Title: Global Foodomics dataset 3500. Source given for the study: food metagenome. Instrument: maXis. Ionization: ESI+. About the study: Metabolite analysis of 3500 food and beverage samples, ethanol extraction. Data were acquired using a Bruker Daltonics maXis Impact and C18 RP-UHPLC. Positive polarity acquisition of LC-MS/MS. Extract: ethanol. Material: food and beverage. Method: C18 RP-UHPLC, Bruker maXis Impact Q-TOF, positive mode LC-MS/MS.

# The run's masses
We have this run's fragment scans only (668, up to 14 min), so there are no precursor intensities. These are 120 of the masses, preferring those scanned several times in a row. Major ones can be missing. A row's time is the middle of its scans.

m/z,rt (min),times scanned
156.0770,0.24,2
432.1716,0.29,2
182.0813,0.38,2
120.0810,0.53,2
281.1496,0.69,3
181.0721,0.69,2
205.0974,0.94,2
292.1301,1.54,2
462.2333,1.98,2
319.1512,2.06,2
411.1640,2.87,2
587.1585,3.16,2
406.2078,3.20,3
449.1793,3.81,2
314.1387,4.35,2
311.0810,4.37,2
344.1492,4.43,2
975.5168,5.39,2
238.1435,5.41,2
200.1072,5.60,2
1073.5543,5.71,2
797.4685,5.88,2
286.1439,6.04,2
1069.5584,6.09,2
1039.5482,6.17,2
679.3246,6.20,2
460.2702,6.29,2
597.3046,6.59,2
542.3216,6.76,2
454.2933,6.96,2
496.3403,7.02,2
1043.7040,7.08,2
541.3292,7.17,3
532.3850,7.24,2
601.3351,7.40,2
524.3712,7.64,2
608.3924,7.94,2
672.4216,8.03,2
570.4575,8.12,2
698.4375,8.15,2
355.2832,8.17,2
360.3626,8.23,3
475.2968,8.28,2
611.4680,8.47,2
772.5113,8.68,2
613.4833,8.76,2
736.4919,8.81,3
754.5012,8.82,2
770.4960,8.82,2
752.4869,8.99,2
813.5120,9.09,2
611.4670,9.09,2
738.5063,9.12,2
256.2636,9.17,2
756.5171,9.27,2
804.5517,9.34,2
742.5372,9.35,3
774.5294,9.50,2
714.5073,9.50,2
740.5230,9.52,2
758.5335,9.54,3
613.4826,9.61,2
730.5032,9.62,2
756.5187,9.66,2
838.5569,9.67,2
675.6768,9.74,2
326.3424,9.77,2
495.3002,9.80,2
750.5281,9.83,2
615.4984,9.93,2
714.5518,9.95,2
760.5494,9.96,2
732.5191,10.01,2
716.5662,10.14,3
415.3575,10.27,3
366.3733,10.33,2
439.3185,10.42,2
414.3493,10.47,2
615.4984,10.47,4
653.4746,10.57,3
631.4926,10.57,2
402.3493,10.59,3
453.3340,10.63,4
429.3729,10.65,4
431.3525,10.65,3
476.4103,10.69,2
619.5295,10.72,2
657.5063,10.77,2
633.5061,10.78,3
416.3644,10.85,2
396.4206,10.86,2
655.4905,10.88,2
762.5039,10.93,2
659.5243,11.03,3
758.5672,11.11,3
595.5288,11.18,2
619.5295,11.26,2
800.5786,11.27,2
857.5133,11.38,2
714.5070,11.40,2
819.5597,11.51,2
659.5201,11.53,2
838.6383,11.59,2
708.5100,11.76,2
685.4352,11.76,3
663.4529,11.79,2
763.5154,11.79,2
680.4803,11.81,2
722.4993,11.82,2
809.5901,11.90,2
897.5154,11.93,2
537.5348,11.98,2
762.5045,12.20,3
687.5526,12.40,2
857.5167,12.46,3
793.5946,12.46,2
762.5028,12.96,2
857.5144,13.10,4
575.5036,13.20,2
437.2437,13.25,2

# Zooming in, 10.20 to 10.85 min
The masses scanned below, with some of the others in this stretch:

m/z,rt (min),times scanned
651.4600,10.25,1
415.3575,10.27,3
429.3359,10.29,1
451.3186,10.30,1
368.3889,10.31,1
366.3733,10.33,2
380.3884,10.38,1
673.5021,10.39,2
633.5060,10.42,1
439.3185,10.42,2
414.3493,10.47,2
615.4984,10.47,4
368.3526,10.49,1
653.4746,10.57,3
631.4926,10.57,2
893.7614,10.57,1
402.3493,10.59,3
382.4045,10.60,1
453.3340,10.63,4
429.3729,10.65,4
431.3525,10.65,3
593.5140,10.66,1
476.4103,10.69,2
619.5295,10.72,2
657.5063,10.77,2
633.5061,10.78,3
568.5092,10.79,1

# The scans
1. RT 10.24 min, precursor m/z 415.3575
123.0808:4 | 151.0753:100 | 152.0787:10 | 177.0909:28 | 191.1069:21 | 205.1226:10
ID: Tentative composition C28H47O2+. Estimated probability 0.87.
Assigned peaks: m/z 123.0808 C8H11O+; m/z 151.0753 C9H11O2+; m/z 177.0909 C11H13O2+; m/z 191.1069 C12H15O2+; m/z 205.1226 C13H17O2+
Chance of each structure for C28H46O2 [M+H]+: CC(C)=CCCC(C)CCCC(C)CCCC1(C)CCc2cc(O)c(C)c(C)c2O1 28%; CC(C)=CCCC(C)CCCC(C)CCCC1(C)CCc2c(C)c(O)cc(C)c2O1 13%; none of these 59%

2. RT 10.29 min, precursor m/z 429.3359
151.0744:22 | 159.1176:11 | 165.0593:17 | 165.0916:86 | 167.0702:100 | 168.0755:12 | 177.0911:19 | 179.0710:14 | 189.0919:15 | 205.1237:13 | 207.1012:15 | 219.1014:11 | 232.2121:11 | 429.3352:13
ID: Tentative composition C28H45O3+. Estimated probability 0.53.
Assigned peaks: m/z 159.1176 C12H15+; m/z 165.0916 C10H13O2+; m/z 167.0702 C9H11O3+; m/z 177.0911 C11H13O2+; m/z 179.0710 C10H11O3+; m/z 189.0919 C12H13O2+; m/z 207.1012 C12H15O3+; m/z 219.1014 C13H15O3+; m/z 429.3352 C28H45O3+ (precursor)

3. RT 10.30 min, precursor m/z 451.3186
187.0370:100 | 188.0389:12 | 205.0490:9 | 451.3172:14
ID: Tentative composition C28H44NaO3+. This ion alone may not settle the call. Estimated probability 0.85.
Assigned peaks: m/z 187.0370 C9H8NaO3+; m/z 451.3172 C28H44NaO3+ (precursor)

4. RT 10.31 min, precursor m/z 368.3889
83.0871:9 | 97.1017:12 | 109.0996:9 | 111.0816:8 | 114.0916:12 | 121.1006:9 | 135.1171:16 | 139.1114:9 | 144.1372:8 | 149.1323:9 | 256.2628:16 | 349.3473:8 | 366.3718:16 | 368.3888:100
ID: Ion C24H50NO+, likely [M+H]+ of C24H49NO; structure open. Estimated probability 0.89.
Assigned peaks: m/z 97.1017 C7H13+; m/z 114.0916 C6H12NO+; m/z 121.1006 C9H13+; m/z 135.1171 C10H15+; m/z 139.1114 C9H15O+; m/z 149.1323 C11H17+; m/z 256.2628 C16H34NO+; m/z 368.3888 C24H50NO+ (precursor)

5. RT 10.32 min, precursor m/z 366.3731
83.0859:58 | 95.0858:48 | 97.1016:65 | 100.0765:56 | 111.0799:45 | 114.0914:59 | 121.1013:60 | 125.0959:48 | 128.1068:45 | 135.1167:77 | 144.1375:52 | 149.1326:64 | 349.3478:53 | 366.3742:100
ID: A weak lead: FA 24:1 amide, C24H47NO, [M+H]+. Estimated probability 0.54.
Assigned peaks: m/z 83.0859 C6H11+; m/z 95.0858 C7H11+; m/z 97.1016 C7H13+; m/z 100.0765 C5H10NO+; m/z 111.0799 C7H11O+; m/z 114.0914 C6H12NO+; m/z 121.1013 C9H13+; m/z 125.0959 C8H13O+; m/z 128.1068 C7H14NO+; m/z 135.1167 C10H15+; m/z 144.1375 C8H18NO+; m/z 149.1326 C11H17+; m/z 349.3478 C24H45O+; m/z 366.3742 C24H48NO+ (precursor)

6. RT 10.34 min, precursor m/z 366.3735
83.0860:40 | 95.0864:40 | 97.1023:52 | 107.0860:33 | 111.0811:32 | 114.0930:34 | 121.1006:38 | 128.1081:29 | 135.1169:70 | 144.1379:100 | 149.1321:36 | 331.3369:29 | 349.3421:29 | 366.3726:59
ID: Composition C24H48NO+; not identified further. Estimated probability 0.95.
Assigned peaks: m/z 83.0860 C6H11+; m/z 95.0864 C7H11+; m/z 107.0860 C8H11+; m/z 111.0811 C7H11O+; m/z 121.1006 C9H13+; m/z 128.1081 C7H14NO+; m/z 135.1169 C10H15+; m/z 144.1379 C8H18NO+; m/z 149.1321 C11H17+; m/z 331.3369 C24H43+; m/z 366.3726 C24H48NO+ (precursor)

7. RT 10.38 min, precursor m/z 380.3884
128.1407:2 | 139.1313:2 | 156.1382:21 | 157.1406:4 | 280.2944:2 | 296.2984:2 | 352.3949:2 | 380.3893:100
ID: Composition C25H50NO+; not identified further. This scan alone may not settle the call. Estimated probability 0.95.
Assigned peaks: m/z 156.1382 C9H18NO+; m/z 352.3949 C24H50N+; m/z 380.3893 C25H50NO+ (precursor)

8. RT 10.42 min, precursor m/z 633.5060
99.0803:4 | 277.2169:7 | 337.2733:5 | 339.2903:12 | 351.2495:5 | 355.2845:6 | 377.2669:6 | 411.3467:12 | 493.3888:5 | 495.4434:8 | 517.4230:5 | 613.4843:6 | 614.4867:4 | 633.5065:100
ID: Tentative composition C37H70NaO6+. Estimated probability 0.66.
Assigned peaks: m/z 99.0803 C6H11O+; m/z 277.2169 C18H29O2+; m/z 339.2903 C21H39O3+; m/z 351.2495 C19H36NaO4+; m/z 355.2845 C21H39O4+; m/z 377.2669 C21H38NaO4+; m/z 495.4434 C31H59O4+; m/z 517.4230 C31H58NaO4+; m/z 633.5065 C37H70NaO6+ (precursor)

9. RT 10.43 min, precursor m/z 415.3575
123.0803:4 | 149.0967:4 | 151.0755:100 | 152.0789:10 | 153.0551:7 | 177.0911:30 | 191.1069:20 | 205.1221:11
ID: Tentative composition C28H47O2+. Estimated probability 0.87. Likely class: Prenol lipids.
Assigned peaks: m/z 123.0803 C8H11O+; m/z 149.0967 C10H13O+; m/z 151.0755 C9H11O2+; m/z 177.0911 C11H13O2+; m/z 191.1069 C12H15O2+; m/z 205.1221 C13H17O2+
Chance of each structure for C28H46O2 [M+H]+: CC(C)=CCCC(C)CCCC(C)CCCC1(C)CCc2cc(O)c(C)c(C)c2O1 28%; CC(C)=CCCC(C)CCCC(C)CCCC1(C)CCc2c(C)c(O)cc(C)c2O1 13%; none of these 59%

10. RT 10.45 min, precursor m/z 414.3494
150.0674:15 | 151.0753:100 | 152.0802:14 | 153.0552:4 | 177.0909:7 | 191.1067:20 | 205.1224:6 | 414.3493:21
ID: Tentative formulas, best first: C24H49NO2P+ 0.11.

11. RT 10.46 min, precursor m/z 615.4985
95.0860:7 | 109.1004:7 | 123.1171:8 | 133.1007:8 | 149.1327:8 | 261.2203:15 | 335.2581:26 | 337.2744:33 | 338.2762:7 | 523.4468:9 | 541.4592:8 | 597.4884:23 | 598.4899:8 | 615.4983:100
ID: Ion C39H67O5+, likely [M+H]+ of C39H66O5; structure open. This scan alone may not settle the call. Estimated probability 0.88.
Assigned peaks: m/z 95.0860 C7H11+; m/z 109.1004 C8H13+; m/z 123.1171 C9H15+; m/z 133.1007 C10H13+; m/z 149.1327 C11H17+; m/z 335.2581 C21H35O3+; m/z 337.2744 C21H37O3+; m/z 597.4884 C39H65O4+; m/z 615.4983 C39H67O5+ (precursor)

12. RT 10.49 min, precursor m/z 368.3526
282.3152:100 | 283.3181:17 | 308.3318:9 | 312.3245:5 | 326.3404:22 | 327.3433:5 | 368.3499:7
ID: Tentative composition C23H46NO2+. This scan alone may not settle the call. Estimated probability 0.82.
Assigned peaks: m/z 282.3152 C19H40N+; m/z 308.3318 C21H42N+; m/z 368.3499 C23H46NO2+ (precursor)

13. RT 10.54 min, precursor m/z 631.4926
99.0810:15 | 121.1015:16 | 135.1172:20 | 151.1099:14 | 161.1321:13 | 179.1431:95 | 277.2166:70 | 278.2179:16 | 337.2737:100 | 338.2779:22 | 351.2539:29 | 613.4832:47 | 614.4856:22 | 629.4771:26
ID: Tentative composition C39H67O6+.
Assigned peaks: m/z 99.0810 C6H11O+; m/z 121.1015 C9H13+; m/z 135.1172 C10H15+; m/z 161.1321 C12H17+; m/z 179.1431 C12H19O+; m/z 277.2166 C18H29O2+; m/z 337.2737 C21H37O3+; m/z 351.2539 C21H35O4+; m/z 613.4832 C39H65O5+

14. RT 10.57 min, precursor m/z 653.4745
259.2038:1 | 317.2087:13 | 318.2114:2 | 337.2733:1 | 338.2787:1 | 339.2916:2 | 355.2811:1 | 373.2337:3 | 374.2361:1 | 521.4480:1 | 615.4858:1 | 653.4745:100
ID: Tentative composition C39H66NaO6+.
Assigned peaks: m/z 259.2038 C16H28NaO+; m/z 317.2087 C18H30NaO3+; m/z 355.2811 C19H40NaO4+; m/z 373.2337 C21H34NaO4+; m/z 653.4745 C39H66NaO6+ (precursor)

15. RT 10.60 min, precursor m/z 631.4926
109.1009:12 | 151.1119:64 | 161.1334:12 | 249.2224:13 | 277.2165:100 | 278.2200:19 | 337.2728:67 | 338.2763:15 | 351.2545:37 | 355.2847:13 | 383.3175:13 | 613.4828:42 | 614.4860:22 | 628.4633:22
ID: Tentative composition C39H67O6+.
Assigned peaks: m/z 109.1009 C8H13+; m/z 151.1119 C10H15O+; m/z 161.1334 C12H17+; m/z 249.2224 C17H29O+; m/z 277.2165 C18H29O2+; m/z 337.2728 C21H37O3+; m/z 351.2545 C21H35O4+; m/z 355.2847 C21H39O4+; m/z 383.3175 C23H43O4+; m/z 613.4828 C39H65O5+

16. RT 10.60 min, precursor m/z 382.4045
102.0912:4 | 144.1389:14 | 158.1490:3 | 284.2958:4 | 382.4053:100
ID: Ion C25H52NO+, likely [M+H]+ of C25H51NO; structure open. Estimated probability 0.83.
Assigned peaks: m/z 102.0912 C5H12NO+; m/z 144.1389 C8H18NO+; m/z 284.2958 C18H38NO+; m/z 382.4053 C25H52NO+ (precursor)
Chance of each structure for C25H51NO [M+H]+: N-heptyloctadecanamide, CCCCCCCCCCCCCCCCCC(=O)NCCCCCCC 43%; N-heptyl-16-methylheptadecanamide, CCCCCCCNC(=O)CCCCCCCCCCCCCCC(C)C 11%; N-(4,4-dimethylpentyl)octadecanamide, CCCCCCCCCCCCCCCCCC(=O)NCCCC(C)(C)C 4%; none of these 42%

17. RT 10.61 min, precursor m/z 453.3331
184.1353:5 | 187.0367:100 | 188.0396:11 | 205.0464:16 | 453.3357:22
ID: Tentative composition C28H46NaO3+. This ion alone may not settle the call. Estimated probability 0.70.
Assigned peaks: m/z 187.0367 C9H8NaO3+; m/z 453.3357 C28H46NaO3+ (precursor)

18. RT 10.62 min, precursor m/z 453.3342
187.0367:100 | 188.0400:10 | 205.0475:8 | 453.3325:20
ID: Tentative composition C28H46NaO3+. Estimated probability 0.58.
Assigned peaks: m/z 187.0367 C9H8NaO3+; m/z 453.3325 C28H46NaO3+ (precursor)
Chance of each structure for C28H46O3 [M+Na]+: Cc1c(O)cc2c(c1C=O)OC(C)(CCCC(C)CCCC(C)CCCC(C)C)CC2 11%; Cc1cc(O)c(C=O)c2c1OC(C)(CCCC(C)CCCC(C)CCCC(C)C)CC2 10%; CC(=O)c1c(O)ccc2c1OC(C)(CCCC(C)CCCC(C)CCCC(C)C)CC2 6%; CC(=O)c1cc2c(cc1O)OC(C)(CCCC(C)CCCC(C)CCCC(C)C)CC2 4%; none of these 69%

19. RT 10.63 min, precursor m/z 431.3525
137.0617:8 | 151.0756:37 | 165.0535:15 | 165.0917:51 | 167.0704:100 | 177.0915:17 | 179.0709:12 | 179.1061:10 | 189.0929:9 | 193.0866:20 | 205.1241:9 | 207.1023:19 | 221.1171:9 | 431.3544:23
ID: Ion C28H47O3+, likely [M+H]+ of C28H46O3; structure open. Estimated probability 0.71.
Assigned peaks: m/z 151.0756 C9H11O2+; m/z 165.0917 C10H13O2+; m/z 167.0704 C9H11O3+; m/z 177.0915 C11H13O2+; m/z 179.0709 C10H11O3+; m/z 179.1061 C11H15O2+; m/z 193.0866 C11H13O3+; m/z 207.1023 C12H15O3+; m/z 221.1171 C13H17O3+; m/z 431.3544 C28H47O3+ (precursor)
Chance of each structure for C28H46O3 [M+H]+: CC1=C(C)C2=C(CCC(C)(CCCC(C)CCCC(C)CCCC(C)C)O2)C(=O)C1=O 11%; CC(=CCC1=C(O)C(C)=C(C)C(=O)C1=O)CCCC(C)CCCC(C)CCCC(C)C 6%; Cc1c(O)cc2c(c1C)OC(C)(CCCC(C)CCCC(C)CCCC(C)C)CC2=O 5%; Cc1c(O)cc2c(c1C=O)OC(C)(CCCC(C)CCCC(C)CCCC(C)C)CC2 3%; none of these 75%

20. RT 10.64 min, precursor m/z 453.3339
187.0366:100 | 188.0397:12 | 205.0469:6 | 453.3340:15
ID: Comes out with scan 19, and the two masses fit one molecule, C28H46O3, as [M+H]+ there and [M+Na]+ here. That would make the ion C28H46NaO3+.
Assigned peaks: m/z 187.0366 C9H8NaO3+; m/z 453.3340 C28H46NaO3+ (precursor)
Chance of each structure for C28H46O3 [M+Na]+: Cc1c(O)cc2c(c1C=O)OC(C)(CCCC(C)CCCC(C)CCCC(C)C)CC2 11%; Cc1cc(O)c(C=O)c2c1OC(C)(CCCC(C)CCCC(C)CCCC(C)C)CC2 10%; CC(=O)c1c(O)ccc2c1OC(C)(CCCC(C)CCCC(C)CCCC(C)C)CC2 6%; CC(=O)c1cc2c(cc1O)OC(C)(CCCC(C)CCCC(C)CCCC(C)C)CC2 4%; none of these 69%

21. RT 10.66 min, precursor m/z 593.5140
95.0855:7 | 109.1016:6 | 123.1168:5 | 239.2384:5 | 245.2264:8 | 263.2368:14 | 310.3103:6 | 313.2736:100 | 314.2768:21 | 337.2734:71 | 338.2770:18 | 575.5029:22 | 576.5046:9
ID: Tentative composition C37H69O5+.
Assigned peaks: m/z 95.0855 C7H11+; m/z 109.1016 C8H13+; m/z 123.1168 C9H15+; m/z 245.2264 C18H29+; m/z 263.2368 C18H31O+; m/z 313.2736 C19H37O3+; m/z 337.2734 C21H37O3+; m/z 575.5029 C37H67O4+

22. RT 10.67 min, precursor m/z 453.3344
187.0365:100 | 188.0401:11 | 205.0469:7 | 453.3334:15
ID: Appears at about the same time as scan 19, and together they fit one molecule, C28H46O3, as [M+H]+ there and [M+Na]+ here. That would make the ion C28H46NaO3+.
Assigned peaks: m/z 187.0365 C9H8NaO3+; m/z 453.3334 C28H46NaO3+ (precursor)
Chance of each structure for C28H46O3 [M+Na]+: Cc1c(O)cc2c(c1C=O)OC(C)(CCCC(C)CCCC(C)CCCC(C)C)CC2 11%; Cc1cc(O)c(C=O)c2c1OC(C)(CCCC(C)CCCC(C)CCCC(C)C)CC2 10%; CC(=O)c1c(O)ccc2c1OC(C)(CCCC(C)CCCC(C)CCCC(C)C)CC2 6%; CC(=O)c1cc2c(cc1O)OC(C)(CCCC(C)CCCC(C)CCCC(C)C)CC2 4%; none of these 69%

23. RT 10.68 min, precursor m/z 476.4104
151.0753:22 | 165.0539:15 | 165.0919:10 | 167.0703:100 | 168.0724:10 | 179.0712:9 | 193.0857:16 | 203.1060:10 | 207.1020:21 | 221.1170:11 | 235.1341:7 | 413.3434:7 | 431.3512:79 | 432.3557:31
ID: Low-mass fragments fit 165.0919 C10H13O2+.

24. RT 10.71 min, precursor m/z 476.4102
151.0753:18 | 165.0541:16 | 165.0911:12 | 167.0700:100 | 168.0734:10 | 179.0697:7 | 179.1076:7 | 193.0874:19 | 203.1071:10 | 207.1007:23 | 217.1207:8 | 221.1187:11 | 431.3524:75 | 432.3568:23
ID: Mass differences fit C2H7N to 431.3524. Tentative formulas, best first: C30H54NO3+ 0.74. Top candidate: [M+H]+ of C30H53NO3. If C30H54NO3+: assigned product ions: 431.3524 C28H47O3+, 203.1071 C13H15O2+, 179.1076 C11H15O2+, 179.0697 C10H11O3+, 167.0700 C9H11O3+, 165.0911 C10H13O2+, 165.0541 C9H9O3+, 151.0753 C9H11O2+.

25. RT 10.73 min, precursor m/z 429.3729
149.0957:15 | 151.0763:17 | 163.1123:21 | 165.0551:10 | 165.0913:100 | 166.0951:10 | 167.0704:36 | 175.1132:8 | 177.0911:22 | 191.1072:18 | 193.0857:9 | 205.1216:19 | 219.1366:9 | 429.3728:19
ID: Tentative composition C29H49O2+. Estimated probability 0.58.
Assigned peaks: m/z 149.0957 C10H13O+; m/z 151.0763 C9H11O2+; m/z 163.1123 C11H15O+; m/z 165.0913 C10H13O2+; m/z 177.0911 C11H13O2+; m/z 191.1072 C12H15O2+; m/z 205.1216 C13H17O2+; m/z 429.3728 C29H49O2+ (precursor)

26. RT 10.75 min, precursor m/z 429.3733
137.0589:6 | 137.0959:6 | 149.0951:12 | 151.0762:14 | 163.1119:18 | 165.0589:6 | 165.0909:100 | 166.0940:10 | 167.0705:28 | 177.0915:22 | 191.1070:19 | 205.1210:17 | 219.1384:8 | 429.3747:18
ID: Tentative composition C29H49O2+. Estimated probability 0.58.
Assigned peaks: m/z 137.0589 C8H9O2+; m/z 137.0959 C9H13O+; m/z 151.0762 C9H11O2+; m/z 163.1119 C11H15O+; m/z 165.0909 C10H13O2+; m/z 177.0915 C11H13O2+; m/z 191.1070 C12H15O2+; m/z 219.1384 C14H19O2+; m/z 429.3747 C29H49O2+ (precursor)

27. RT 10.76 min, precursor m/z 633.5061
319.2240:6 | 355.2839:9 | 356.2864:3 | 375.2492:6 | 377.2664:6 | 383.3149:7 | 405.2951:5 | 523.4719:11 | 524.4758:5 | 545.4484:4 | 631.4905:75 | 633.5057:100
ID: Tentative composition C37H70NaO6+.

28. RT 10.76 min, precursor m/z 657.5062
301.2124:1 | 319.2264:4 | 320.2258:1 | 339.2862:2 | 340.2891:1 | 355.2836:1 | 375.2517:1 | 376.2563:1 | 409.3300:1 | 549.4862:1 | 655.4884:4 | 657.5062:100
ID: Tentative composition C39H70NaO6+.
Assigned peaks: m/z 319.2264 C20H31O3+; m/z 339.2862 C19H40NaO3+; m/z 657.5062 C39H70NaO6+ (precursor)

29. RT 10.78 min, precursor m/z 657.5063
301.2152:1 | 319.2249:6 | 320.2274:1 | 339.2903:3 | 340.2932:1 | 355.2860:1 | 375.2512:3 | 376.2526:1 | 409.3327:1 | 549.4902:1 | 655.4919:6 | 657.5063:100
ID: Composition C39H70NaO6+; not identified further. Estimated probability 0.97.
Assigned peaks: m/z 319.2249 C18H32NaO3+; m/z 339.2903 C21H39O3+; m/z 355.2860 C21H39O4+; m/z 375.2512 C21H36NaO4+; m/z 409.3327 C25H45O4+; m/z 549.4902 C35H65O4+; m/z 657.5063 C39H70NaO6+ (precursor)

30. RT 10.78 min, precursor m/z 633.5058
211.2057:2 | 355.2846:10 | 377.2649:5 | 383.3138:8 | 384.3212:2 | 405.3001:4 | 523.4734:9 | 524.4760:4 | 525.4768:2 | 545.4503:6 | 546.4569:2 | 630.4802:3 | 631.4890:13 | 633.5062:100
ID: Composition C37H70NaO6+; not identified further.

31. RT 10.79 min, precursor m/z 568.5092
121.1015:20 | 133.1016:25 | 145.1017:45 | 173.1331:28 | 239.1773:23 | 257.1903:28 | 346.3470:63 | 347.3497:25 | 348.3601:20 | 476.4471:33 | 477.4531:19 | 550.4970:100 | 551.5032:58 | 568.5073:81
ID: Tentative composition C38H66NO2+. Estimated probability 0.77.
Assigned peaks: m/z 121.1015 C9H13+; m/z 133.1016 C10H13+; m/z 145.1017 C11H13+; m/z 173.1331 C13H17+; m/z 257.1903 C18H25O+; m/z 346.3470 C24H44N+; m/z 476.4471 C31H58NO2+; m/z 550.4970 C38H64NO+; m/z 568.5073 C38H66NO2+ (precursor)
Chance of each structure for C38H62O2 [M+NH4]+: VAE 18:1, CCCCCCCCC=CCCCCCCCC(=O)OCC=C(C)C=CC=C(C)C=CC1=C(C)CCCC1(C)C 15%; none of these 85%

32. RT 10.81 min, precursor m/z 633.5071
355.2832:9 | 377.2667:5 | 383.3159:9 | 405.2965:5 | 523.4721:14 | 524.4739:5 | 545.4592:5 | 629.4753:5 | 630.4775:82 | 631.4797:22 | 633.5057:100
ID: Tentative composition C37H70NaO6+.

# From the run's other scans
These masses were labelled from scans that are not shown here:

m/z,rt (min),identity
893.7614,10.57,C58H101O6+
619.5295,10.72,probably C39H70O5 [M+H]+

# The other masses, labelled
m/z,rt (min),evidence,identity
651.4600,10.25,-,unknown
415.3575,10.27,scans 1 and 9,tentatively C28H47O2+
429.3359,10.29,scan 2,tentatively C28H45O3+
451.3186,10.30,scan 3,tentatively C28H44NaO3+
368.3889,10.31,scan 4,probably C24H49NO [M+H]+
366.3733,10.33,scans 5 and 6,"tentatively FA 24:1 amide, C24H47NO [M+H]+, usually a lab contaminant"
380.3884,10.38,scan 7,probably C25H50NO+
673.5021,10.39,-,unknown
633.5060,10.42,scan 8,tentatively C37H70NaO6+
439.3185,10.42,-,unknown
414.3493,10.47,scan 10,unknown
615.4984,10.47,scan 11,probably C39H66O5 [M+H]+
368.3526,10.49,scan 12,tentatively C23H46NO2+
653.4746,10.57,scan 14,tentatively C39H66NaO6+
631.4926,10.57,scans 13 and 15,tentatively C39H67O6+
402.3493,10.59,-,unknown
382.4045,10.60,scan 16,probably C25H51NO [M+H]+
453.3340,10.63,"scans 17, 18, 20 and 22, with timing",probably [M+Na]+ of the molecule that gives 431.3525 (C28H46O3)
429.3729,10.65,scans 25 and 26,tentatively C29H49O2+
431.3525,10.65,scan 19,probably C28H46O3 [M+H]+
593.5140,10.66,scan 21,tentatively C37H69O5+
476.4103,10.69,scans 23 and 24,unknown
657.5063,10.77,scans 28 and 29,tentatively C39H70NaO6+
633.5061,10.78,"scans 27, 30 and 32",tentatively C37H70NaO6+
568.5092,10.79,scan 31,tentatively C38H66NO2+

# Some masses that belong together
- At 10.65 min, 2 masses probably come from one molecule, C28H46O3: 431.3525 [M+H]+ and 453.3340 [M+Na]+.